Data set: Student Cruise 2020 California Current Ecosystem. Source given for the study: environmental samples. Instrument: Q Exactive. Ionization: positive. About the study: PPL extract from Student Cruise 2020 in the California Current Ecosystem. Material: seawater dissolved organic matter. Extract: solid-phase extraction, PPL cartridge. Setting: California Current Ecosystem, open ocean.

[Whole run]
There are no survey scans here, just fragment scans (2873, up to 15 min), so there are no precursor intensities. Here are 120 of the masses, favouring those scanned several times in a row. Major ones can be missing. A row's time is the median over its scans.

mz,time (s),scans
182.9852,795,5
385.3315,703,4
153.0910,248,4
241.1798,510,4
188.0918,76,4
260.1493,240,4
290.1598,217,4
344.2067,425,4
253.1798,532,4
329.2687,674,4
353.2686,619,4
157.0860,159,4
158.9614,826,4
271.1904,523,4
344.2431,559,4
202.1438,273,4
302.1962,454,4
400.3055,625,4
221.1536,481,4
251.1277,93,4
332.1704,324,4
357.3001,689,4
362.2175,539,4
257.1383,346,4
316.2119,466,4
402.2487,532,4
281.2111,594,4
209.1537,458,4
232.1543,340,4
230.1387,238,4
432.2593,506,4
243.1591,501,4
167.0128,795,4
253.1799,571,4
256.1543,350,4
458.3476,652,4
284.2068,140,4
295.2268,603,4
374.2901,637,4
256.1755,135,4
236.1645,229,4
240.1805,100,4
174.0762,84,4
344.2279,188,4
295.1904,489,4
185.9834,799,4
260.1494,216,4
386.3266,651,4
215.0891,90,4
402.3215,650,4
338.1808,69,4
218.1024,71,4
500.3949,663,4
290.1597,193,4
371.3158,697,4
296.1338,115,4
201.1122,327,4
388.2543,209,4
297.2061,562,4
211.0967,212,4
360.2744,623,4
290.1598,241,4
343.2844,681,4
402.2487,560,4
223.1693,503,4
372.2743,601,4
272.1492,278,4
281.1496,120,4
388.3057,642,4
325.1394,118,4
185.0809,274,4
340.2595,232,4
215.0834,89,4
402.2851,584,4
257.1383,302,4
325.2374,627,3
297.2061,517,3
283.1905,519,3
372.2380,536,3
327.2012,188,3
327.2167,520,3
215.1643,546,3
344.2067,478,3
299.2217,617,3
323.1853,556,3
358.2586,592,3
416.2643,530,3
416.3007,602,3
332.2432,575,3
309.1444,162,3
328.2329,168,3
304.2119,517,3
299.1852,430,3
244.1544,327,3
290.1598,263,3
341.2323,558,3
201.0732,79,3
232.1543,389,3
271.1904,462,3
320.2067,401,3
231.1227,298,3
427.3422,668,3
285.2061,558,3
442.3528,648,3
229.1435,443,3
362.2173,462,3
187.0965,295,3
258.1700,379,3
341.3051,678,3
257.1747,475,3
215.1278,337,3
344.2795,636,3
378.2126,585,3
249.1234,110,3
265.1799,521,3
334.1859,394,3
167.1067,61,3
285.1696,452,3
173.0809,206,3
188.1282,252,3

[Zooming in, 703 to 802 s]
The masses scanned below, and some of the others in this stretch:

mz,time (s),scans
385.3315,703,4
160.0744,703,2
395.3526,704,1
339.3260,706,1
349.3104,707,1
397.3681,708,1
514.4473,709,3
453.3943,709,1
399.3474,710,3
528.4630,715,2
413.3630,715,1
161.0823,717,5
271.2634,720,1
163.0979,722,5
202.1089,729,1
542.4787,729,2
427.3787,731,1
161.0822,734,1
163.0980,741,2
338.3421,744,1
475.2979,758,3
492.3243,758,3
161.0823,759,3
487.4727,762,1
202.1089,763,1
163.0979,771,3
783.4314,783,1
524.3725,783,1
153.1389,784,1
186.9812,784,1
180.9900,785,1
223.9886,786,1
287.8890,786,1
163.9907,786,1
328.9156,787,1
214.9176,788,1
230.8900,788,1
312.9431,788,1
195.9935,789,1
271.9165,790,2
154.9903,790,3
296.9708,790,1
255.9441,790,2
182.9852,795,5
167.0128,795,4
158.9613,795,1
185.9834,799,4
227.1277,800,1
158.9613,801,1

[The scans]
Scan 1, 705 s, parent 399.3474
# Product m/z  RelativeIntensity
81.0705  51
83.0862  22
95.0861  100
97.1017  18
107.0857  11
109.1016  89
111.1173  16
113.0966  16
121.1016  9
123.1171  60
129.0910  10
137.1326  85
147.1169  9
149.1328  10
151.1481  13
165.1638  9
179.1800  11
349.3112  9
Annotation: C24H47O4+; most likely C24H46O4 as [M+H]+. No structure assigned. Estimated probability 0.90.
Assigned peaks: 81.0705: C6H9+; 83.0862: C6H11+; 95.0861: C7H11+; 97.1017: C7H13+; 107.0857: C8H11+; 109.1016: C8H13+; 111.1173: C8H15+; 113.0966: C7H13O+; 129.0910: C7H13O2+; 137.1326: C10H17+; 147.1169: C11H15+; 149.1328: C11H17+; 151.1481: C11H19+; 165.1638: C12H21+; 179.1800: C13H23+; 349.3112: C23H41O2+

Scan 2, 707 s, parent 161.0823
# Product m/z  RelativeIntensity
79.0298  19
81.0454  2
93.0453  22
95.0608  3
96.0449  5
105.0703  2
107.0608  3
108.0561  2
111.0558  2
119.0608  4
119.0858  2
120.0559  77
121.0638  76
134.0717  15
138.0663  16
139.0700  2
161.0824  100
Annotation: Composition C8H9N4+; not identified further. Estimated probability 1.00.
Assigned peaks: 79.0298: C4H3N2+ loss of C4H6N2; 93.0453: C5H5N2+ loss of C3H4N2; 95.0608: C5H7N2+ loss of C3H2N2; 107.0608: C6H7N2+ loss of C2H2N2; 119.0608: C7H7N2+ loss of CH2N2; 120.0559: C6H6N3+ loss of C2H3N; 121.0638: C6H7N3+•; 134.0717: C7H8N3+ loss of HCN; 161.0824: C8H9N4+ (precursor)

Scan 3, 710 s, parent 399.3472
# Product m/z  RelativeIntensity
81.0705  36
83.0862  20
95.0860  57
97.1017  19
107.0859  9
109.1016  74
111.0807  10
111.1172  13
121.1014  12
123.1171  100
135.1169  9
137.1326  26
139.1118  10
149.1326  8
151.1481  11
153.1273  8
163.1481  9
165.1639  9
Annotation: C24H47O4+; most likely C24H46O4 as [M+H]+. No structure assigned. Estimated probability 0.94.
Assigned peaks: 81.0705: C6H9+; 83.0862: C6H11+; 95.0860: C7H11+; 97.1017: C7H13+; 107.0859: C8H11+; 109.1016: C8H13+; 111.0807: C7H11O+; 111.1172: C8H15+; 137.1326: C10H17+; 139.1118: C9H15O+; 149.1326: C11H17+; 151.1481: C11H19+; 153.1273: C10H17O+; 163.1481: C12H19+; 165.1639: C12H21+

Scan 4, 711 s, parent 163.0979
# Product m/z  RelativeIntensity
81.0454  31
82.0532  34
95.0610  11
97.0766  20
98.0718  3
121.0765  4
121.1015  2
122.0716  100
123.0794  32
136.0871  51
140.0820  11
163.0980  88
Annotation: Composition C8H11N4+; not identified further. Estimated probability 1.00.
Assigned peaks: 81.0454: C4H5N2+ loss of C4H6N2; 95.0610: C5H7N2+ loss of C3H4N2; 97.0766: C5H9N2+ loss of C3H2N2; 121.0765: C7H9N2+ loss of CH2N2; 122.0716: C6H8N3+ loss of C2H3N; 136.0871: C7H10N3+ loss of HCN; 163.0980: C8H11N4+ (precursor)

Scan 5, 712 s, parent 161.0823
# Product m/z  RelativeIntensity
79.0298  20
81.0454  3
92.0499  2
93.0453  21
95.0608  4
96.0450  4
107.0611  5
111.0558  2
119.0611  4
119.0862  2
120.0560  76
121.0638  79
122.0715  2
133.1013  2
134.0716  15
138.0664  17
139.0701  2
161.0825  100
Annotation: Composition C8H9N4+; not identified further. Estimated probability 1.00.
Assigned peaks: 79.0298: C4H3N2+ loss of C4H6N2; 93.0453: C5H5N2+ loss of C3H4N2; 95.0608: C5H7N2+ loss of C3H2N2; 107.0611: C6H7N2+ loss of C2H2N2; 119.0611: C7H7N2+ loss of CH2N2; 120.0560: C6H6N3+ loss of C2H3N; 121.0638: C6H7N3+•; 134.0716: C7H8N3+ loss of HCN; 161.0825: C8H9N4+ (precursor)

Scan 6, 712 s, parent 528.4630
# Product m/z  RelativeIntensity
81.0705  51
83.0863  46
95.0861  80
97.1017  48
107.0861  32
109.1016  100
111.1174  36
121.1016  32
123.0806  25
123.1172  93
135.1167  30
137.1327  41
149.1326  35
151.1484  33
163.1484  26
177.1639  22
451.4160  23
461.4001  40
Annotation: Composition C31H62NO5+; not identified further. Estimated probability 0.98.
Assigned peaks: 81.0705: C6H9+; 83.0863: C6H11+; 95.0861: C7H11+; 97.1017: C7H13+; 107.0861: C8H11+; 109.1016: C8H13+; 111.1174: C8H15+; 137.1327: C10H17+; 149.1326: C11H17+; 151.1484: C11H19+; 163.1484: C12H19+; 177.1639: C13H21+; 451.4160: C29H55O3+ loss of C2H7NO2; 461.4001: C30H53O3+

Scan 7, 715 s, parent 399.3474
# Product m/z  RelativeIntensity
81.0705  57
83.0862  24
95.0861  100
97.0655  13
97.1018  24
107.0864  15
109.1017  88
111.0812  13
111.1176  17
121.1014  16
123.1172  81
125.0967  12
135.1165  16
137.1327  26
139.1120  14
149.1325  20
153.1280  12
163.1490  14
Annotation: C24H47O4+; most likely C24H46O4 as [M+H]+. No structure assigned. Estimated probability 0.93.
Assigned peaks: 81.0705: C6H9+; 83.0862: C6H11+; 95.0861: C7H11+; 97.0655: C6H9O+; 97.1018: C7H13+; 107.0864: C8H11+; 109.1017: C8H13+; 111.0812: C7H11O+; 111.1176: C8H15+; 137.1327: C10H17+; 139.1120: C9H15O+; 149.1325: C11H17+; 153.1280: C10H17O+; 163.1490: C12H19+

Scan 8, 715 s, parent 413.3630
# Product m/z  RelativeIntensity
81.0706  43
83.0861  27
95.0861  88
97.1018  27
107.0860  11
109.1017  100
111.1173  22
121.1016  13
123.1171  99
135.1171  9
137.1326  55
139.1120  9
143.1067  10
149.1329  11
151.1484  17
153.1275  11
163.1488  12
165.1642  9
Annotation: C25H49O4+; most likely C25H48O4 as [M+H]+. No structure assigned. Estimated probability 0.77.
Assigned peaks: 81.0706: C6H9+; 83.0861: C6H11+; 95.0861: C7H11+; 97.1018: C7H13+; 107.0860: C8H11+; 109.1017: C8H13+; 111.1173: C8H15+; 137.1326: C10H17+; 139.1120: C9H15O+; 143.1067: C8H15O2+; 149.1329: C11H17+; 151.1484: C11H19+; 153.1275: C10H17O+; 163.1488: C12H19+; 165.1642: C12H21+

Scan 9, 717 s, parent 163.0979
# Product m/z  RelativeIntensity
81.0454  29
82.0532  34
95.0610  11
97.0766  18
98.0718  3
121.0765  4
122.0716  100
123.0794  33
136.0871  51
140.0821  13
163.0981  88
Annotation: Composition C8H11N4+; not identified further. Estimated probability 1.00.
Assigned peaks: 81.0454: C4H5N2+ loss of C4H6N2; 95.0610: C5H7N2+ loss of C3H4N2; 97.0766: C5H9N2+ loss of C3H2N2; 121.0765: C7H9N2+ loss of CH2N2; 122.0716: C6H8N3+ loss of C2H3N; 136.0871: C7H10N3+ loss of HCN; 163.0981: C8H11N4+ (precursor)

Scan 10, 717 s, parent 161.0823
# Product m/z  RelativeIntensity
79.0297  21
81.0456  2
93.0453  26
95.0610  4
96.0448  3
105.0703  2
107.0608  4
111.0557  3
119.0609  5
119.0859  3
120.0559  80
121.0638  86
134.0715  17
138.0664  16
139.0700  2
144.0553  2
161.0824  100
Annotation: Composition C8H9N4+; not identified further. Estimated probability 1.00.
Assigned peaks: 79.0297: C4H3N2+ loss of C4H6N2; 93.0453: C5H5N2+ loss of C3H4N2; 95.0610: C5H7N2+ loss of C3H2N2; 107.0608: C6H7N2+ loss of C2H2N2; 119.0609: C7H7N2+ loss of CH2N2; 120.0559: C6H6N3+ loss of C2H3N; 121.0638: C6H7N3+•; 134.0715: C7H8N3+ loss of HCN; 161.0824: C8H9N4+ (precursor)

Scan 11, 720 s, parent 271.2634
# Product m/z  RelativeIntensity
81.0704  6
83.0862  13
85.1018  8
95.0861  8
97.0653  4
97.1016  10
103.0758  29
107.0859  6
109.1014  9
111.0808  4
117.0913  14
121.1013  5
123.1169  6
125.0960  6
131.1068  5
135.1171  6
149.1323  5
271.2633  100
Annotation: C17H35O2+; most likely C17H34O2 as [M+H]+. No structure assigned. Estimated probability 0.98.
Assigned peaks: 81.0704: C6H9+; 83.0862: C6H11+; 85.1018: C6H13+; 95.0861: C7H11+; 97.0653: C6H9O+; 97.1016: C7H13+; 103.0758: C5H11O2+; 107.0859: C8H11+; 109.1014: C8H13+; 111.0808: C7H11O+; 117.0913: C6H13O2+; 131.1068: C7H15O2+; 149.1323: C11H17+; 271.2633: C17H35O2+ (precursor)

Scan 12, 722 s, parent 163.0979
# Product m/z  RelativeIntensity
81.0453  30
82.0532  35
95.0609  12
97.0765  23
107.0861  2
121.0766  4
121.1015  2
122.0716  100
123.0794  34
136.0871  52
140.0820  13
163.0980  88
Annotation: Composition C8H11N4+; not identified further. Estimated probability 1.00.
Assigned peaks: 81.0453: C4H5N2+ loss of C4H6N2; 95.0609: C5H7N2+ loss of C3H4N2; 97.0765: C5H9N2+ loss of C3H2N2; 121.0766: C7H9N2+ loss of CH2N2; 122.0716: C6H8N3+ loss of C2H3N; 136.0871: C7H10N3+ loss of HCN; 163.0980: C8H11N4+ (precursor)

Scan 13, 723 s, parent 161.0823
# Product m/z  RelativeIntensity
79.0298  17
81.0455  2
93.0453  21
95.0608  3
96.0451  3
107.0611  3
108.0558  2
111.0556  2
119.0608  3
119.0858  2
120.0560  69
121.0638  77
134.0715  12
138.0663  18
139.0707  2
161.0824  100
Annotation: Composition C8H9N4+; not identified further. Estimated probability 1.00.
Assigned peaks: 79.0298: C4H3N2+ loss of C4H6N2; 93.0453: C5H5N2+ loss of C3H4N2; 95.0608: C5H7N2+ loss of C3H2N2; 120.0560: C6H6N3+ loss of C2H3N; 121.0638: C6H7N3+•; 134.0715: C7H8N3+ loss of HCN; 161.0824: C8H9N4+ (precursor)

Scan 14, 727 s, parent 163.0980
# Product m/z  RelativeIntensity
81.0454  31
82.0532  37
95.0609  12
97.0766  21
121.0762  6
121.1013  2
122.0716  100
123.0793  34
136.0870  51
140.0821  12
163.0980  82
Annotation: Composition C8H11N4+; not identified further. Estimated probability 1.00.
Assigned peaks: 81.0454: C4H5N2+ loss of C4H6N2; 95.0609: C5H7N2+ loss of C3H4N2; 97.0766: C5H9N2+ loss of C3H2N2; 121.0762: C7H9N2+ loss of CH2N2; 122.0716: C6H8N3+ loss of C2H3N; 136.0870: C7H10N3+ loss of HCN; 163.0980: C8H11N4+ (precursor)

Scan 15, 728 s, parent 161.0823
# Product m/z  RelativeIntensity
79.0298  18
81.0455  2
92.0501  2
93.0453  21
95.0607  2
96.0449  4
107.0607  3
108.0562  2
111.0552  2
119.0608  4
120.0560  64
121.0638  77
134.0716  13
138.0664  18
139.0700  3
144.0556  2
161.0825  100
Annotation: Composition C8H9N4+; not identified further. Estimated probability 1.00.
Assigned peaks: 79.0298: C4H3N2+ loss of C4H6N2; 93.0453: C5H5N2+ loss of C3H4N2; 107.0607: C6H7N2+ loss of C2H2N2; 119.0608: C7H7N2+ loss of CH2N2; 120.0560: C6H6N3+ loss of C2H3N; 121.0638: C6H7N3+•; 134.0716: C7H8N3+ loss of HCN; 161.0825: C8H9N4+ (precursor)

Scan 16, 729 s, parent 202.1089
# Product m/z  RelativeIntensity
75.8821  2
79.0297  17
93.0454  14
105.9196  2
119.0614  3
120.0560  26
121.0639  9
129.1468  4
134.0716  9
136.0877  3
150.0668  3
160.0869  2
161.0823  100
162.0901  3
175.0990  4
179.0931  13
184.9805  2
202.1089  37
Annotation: Composition C10H12N5+; not identified further. Estimated probability 1.00.
Assigned peaks: 79.0297: C4H3N2+; 93.0454: C5H5N2+; 120.0560: C6H6N3+ loss of C4H6N2; 134.0716: C7H8N3+ loss of C3H4N2; 161.0823: C8H9N4+ loss of C2H3N; 202.1089: C10H12N5+ (precursor)

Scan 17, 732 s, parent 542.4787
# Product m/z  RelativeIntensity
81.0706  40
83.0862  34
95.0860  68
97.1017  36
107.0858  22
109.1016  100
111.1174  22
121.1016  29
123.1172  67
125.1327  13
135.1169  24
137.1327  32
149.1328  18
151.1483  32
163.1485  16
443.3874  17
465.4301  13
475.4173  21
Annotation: C32H64NO5+; most likely C32H60O5 as [M+NH4]+. No structure assigned. Estimated probability 0.94.
Assigned peaks: 81.0706: C6H9+; 83.0862: C6H11+; 95.0860: C7H11+; 97.1017: C7H13+; 107.0858: C8H11+; 109.1016: C8H13+; 111.1174: C8H15+; 125.1327: C9H17+; 137.1327: C10H17+; 149.1328: C11H17+; 151.1483: C11H19+; 163.1485: C12H19+; 475.4173: C31H55O3+

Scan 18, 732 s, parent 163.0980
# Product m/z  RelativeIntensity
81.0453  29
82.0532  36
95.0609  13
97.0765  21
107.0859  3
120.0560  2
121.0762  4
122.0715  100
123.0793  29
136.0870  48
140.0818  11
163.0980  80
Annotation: Composition C8H11N4+; not identified further. Estimated probability 1.00.
Assigned peaks: 81.0453: C4H5N2+ loss of C4H6N2; 95.0609: C5H7N2+ loss of C3H4N2; 97.0765: C5H9N2+ loss of C3H2N2; 122.0715: C6H8N3+ loss of C2H3N; 136.0870: C7H10N3+ loss of HCN; 163.0980: C8H11N4+ (precursor)

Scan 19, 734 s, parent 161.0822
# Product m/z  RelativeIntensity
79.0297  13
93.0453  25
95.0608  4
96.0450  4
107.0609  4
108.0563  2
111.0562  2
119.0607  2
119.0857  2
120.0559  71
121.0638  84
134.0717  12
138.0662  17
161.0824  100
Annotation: Composition C8H9N4+; not identified further. Estimated probability 1.00.
Assigned peaks: 79.0297: C4H3N2+ loss of C4H6N2; 93.0453: C5H5N2+ loss of C3H4N2; 95.0608: C5H7N2+ loss of C3H2N2; 107.0609: C6H7N2+ loss of C2H2N2; 120.0559: C6H6N3+ loss of C2H3N; 121.0638: C6H7N3+•; 134.0717: C7H8N3+ loss of HCN; 161.0824: C8H9N4+ (precursor)

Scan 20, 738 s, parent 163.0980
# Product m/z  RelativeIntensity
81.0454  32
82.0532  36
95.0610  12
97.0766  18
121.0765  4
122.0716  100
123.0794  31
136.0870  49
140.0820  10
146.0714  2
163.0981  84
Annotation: Composition C8H11N4+; not identified further. Estimated probability 1.00.
Assigned peaks: 81.0454: C4H5N2+ loss of C4H6N2; 95.0610: C5H7N2+ loss of C3H4N2; 97.0766: C5H9N2+ loss of C3H2N2; 122.0716: C6H8N3+ loss of C2H3N; 136.0870: C7H10N3+ loss of HCN; 163.0981: C8H11N4+ (precursor)

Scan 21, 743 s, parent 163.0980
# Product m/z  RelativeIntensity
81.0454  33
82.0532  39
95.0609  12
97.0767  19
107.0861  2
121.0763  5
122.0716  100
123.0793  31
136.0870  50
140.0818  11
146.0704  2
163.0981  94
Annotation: Composition C8H11N4+; not identified further. Estimated probability 1.00.
Assigned peaks: 81.0454: C4H5N2+ loss of C4H6N2; 95.0609: C5H7N2+ loss of C3H4N2; 97.0767: C5H9N2+ loss of C3H2N2; 121.0763: C7H9N2+ loss of CH2N2; 122.0716: C6H8N3+ loss of C2H3N; 136.0870: C7H10N3+ loss of HCN; 163.0981: C8H11N4+ (precursor)

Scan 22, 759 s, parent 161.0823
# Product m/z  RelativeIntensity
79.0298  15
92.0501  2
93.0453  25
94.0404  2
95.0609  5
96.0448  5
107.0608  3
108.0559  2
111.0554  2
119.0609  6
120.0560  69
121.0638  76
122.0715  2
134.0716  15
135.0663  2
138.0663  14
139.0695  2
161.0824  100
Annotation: Composition C8H9N4+; not identified further. Estimated probability 1.00.
Assigned peaks: 79.0298: C4H3N2+ loss of C4H6N2; 93.0453: C5H5N2+ loss of C3H4N2; 95.0609: C5H7N2+ loss of C3H2N2; 107.0608: C6H7N2+ loss of C2H2N2; 119.0609: C7H7N2+ loss of CH2N2; 120.0560: C6H6N3+ loss of C2H3N; 121.0638: C6H7N3+•; 134.0716: C7H8N3+ loss of HCN; 161.0824: C8H9N4+ (precursor)

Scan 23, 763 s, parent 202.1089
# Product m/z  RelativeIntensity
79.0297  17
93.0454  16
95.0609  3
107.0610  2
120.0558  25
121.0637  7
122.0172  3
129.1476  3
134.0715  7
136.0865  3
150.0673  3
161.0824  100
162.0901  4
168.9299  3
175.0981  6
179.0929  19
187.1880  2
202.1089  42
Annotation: Composition C10H12N5+; not identified further. Estimated probability 0.99.
Assigned peaks: 79.0297: C4H3N2+; 93.0454: C5H5N2+; 120.0558: C6H6N3+ loss of C4H6N2; 134.0715: C7H8N3+ loss of C3H4N2; 161.0824: C8H9N4+ loss of C2H3N; 175.0981: C9H11N4+ loss of HCN; 202.1089: C10H12N5+ (precursor)

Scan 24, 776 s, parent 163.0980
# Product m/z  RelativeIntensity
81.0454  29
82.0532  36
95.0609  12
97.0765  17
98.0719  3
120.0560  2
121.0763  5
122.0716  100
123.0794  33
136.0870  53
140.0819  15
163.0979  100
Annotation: Composition C8H11N4+; not identified further. Estimated probability 1.00.
Assigned peaks: 81.0454: C4H5N2+ loss of C4H6N2; 95.0609: C5H7N2+ loss of C3H4N2; 97.0765: C5H9N2+ loss of C3H2N2; 121.0763: C7H9N2+ loss of CH2N2; 122.0716: C6H8N3+ loss of C2H3N; 136.0870: C7H10N3+ loss of HCN; 163.0979: C8H11N4+ (precursor)

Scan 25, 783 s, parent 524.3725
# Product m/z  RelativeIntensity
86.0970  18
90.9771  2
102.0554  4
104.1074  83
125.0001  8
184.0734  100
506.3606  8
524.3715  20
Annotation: LPC 18:0, C26H54NO7P, [M+H]+; lysophosphatidylcholine by its class-specific fragments. The spectrum gives chain length, not branching or attachment site.
Assigned peaks: 86.0970: C5H12N+; 102.0554: C4H8NO2+; 104.1074: C5H14NO+; 125.0001: C2H6O4P+; 184.0734: C5H15NO4P+; 506.3606: C26H53NO6P+ loss of H2O; 524.3715: C26H55NO7P+ (precursor)

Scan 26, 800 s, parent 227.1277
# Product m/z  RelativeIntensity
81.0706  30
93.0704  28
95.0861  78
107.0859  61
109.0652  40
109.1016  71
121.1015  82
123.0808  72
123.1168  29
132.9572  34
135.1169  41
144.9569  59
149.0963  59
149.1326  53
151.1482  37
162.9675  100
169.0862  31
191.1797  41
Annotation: Composition C12H19O4+; not identified further. A better scan would help confirm this. Estimated probability 0.97.
Assigned peaks: 81.0706: C6H9+; 93.0704: C7H9+; 95.0861: C7H11+; 107.0859: C8H11+; 109.0652: C7H9O+; 109.1016: C8H13+; 149.0963: C10H13O+ loss of C2H6O3; 149.1326: C11H17+ loss of CH2O4; 169.0862: C9H13O3+ loss of C3H6O

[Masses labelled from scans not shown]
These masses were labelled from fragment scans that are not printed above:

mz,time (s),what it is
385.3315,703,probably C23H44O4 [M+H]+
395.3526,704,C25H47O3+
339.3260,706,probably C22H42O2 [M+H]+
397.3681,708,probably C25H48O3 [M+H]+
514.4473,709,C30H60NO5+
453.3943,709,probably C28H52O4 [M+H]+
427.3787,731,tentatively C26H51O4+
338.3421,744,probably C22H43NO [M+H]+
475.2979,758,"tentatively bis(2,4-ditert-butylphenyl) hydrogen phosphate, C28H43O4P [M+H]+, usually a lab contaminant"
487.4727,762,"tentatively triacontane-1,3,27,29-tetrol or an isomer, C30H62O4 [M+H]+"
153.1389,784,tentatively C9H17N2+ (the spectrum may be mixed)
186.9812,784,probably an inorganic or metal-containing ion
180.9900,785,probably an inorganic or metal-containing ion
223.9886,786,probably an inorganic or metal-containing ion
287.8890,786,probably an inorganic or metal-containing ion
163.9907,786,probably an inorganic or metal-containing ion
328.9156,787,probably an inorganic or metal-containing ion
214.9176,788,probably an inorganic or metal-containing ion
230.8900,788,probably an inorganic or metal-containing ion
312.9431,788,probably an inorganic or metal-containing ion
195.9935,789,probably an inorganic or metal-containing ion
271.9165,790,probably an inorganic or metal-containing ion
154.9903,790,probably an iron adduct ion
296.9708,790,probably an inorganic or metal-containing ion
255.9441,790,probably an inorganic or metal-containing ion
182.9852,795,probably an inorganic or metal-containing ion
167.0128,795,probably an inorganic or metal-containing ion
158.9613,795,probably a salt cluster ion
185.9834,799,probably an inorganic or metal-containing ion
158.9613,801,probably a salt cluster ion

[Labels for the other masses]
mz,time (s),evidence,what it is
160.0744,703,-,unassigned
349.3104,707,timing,probably [M+H-2H2O]+ of the molecule that gives 385.3315 (C23H44O4)
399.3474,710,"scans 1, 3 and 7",probably C24H46O4 [M+H]+
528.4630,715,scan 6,C31H62NO5+
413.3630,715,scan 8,probably C25H48O4 [M+H]+
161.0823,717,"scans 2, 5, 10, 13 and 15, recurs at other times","C8H9N4+ (perhaps background, or a peak's tail)"
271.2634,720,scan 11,probably C17H34O2 [M+H]+
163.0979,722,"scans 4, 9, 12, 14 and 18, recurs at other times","C8H11N4+ (perhaps background, or a peak's tail)"
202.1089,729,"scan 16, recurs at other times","C10H12N5+ (perhaps background, or a peak's tail)"
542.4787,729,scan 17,probably C32H60O5 [M+NH4]+
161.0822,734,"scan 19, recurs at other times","C8H9N4+ (perhaps background, or a peak's tail)"
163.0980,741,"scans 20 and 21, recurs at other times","C8H11N4+ (perhaps background, or a peak's tail)"
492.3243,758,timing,"probably [M+NH4]+ of the molecule that gives 475.2979 (C28H43O4P), usually a lab contaminant"
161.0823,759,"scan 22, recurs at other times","C8H9N4+ (perhaps background, or a peak's tail)"
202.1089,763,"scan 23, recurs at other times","C10H12N5+ (perhaps background, or a peak's tail)"
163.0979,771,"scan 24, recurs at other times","C8H11N4+ (perhaps background, or a peak's tail)"
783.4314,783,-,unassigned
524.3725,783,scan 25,"LPC 18:0, C26H54NO7P [M+H]+"
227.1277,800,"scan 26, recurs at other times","probably C12H19O4+ (perhaps background, or a peak's tail)"

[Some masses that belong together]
- At 703 s, 2 masses probably come from one molecule, C23H44O4: 385.3315 [M+H]+ and 349.3104 [M+H-2H2O]+.
- At 758 s, 2 masses probably come from one molecule, tentatively bis(2,4-ditert-butylphenyl) hydrogen phosphate (C28H43O4P), usually a lab contaminant: 475.2979 [M+H]+ and 492.3243 [M+NH4]+.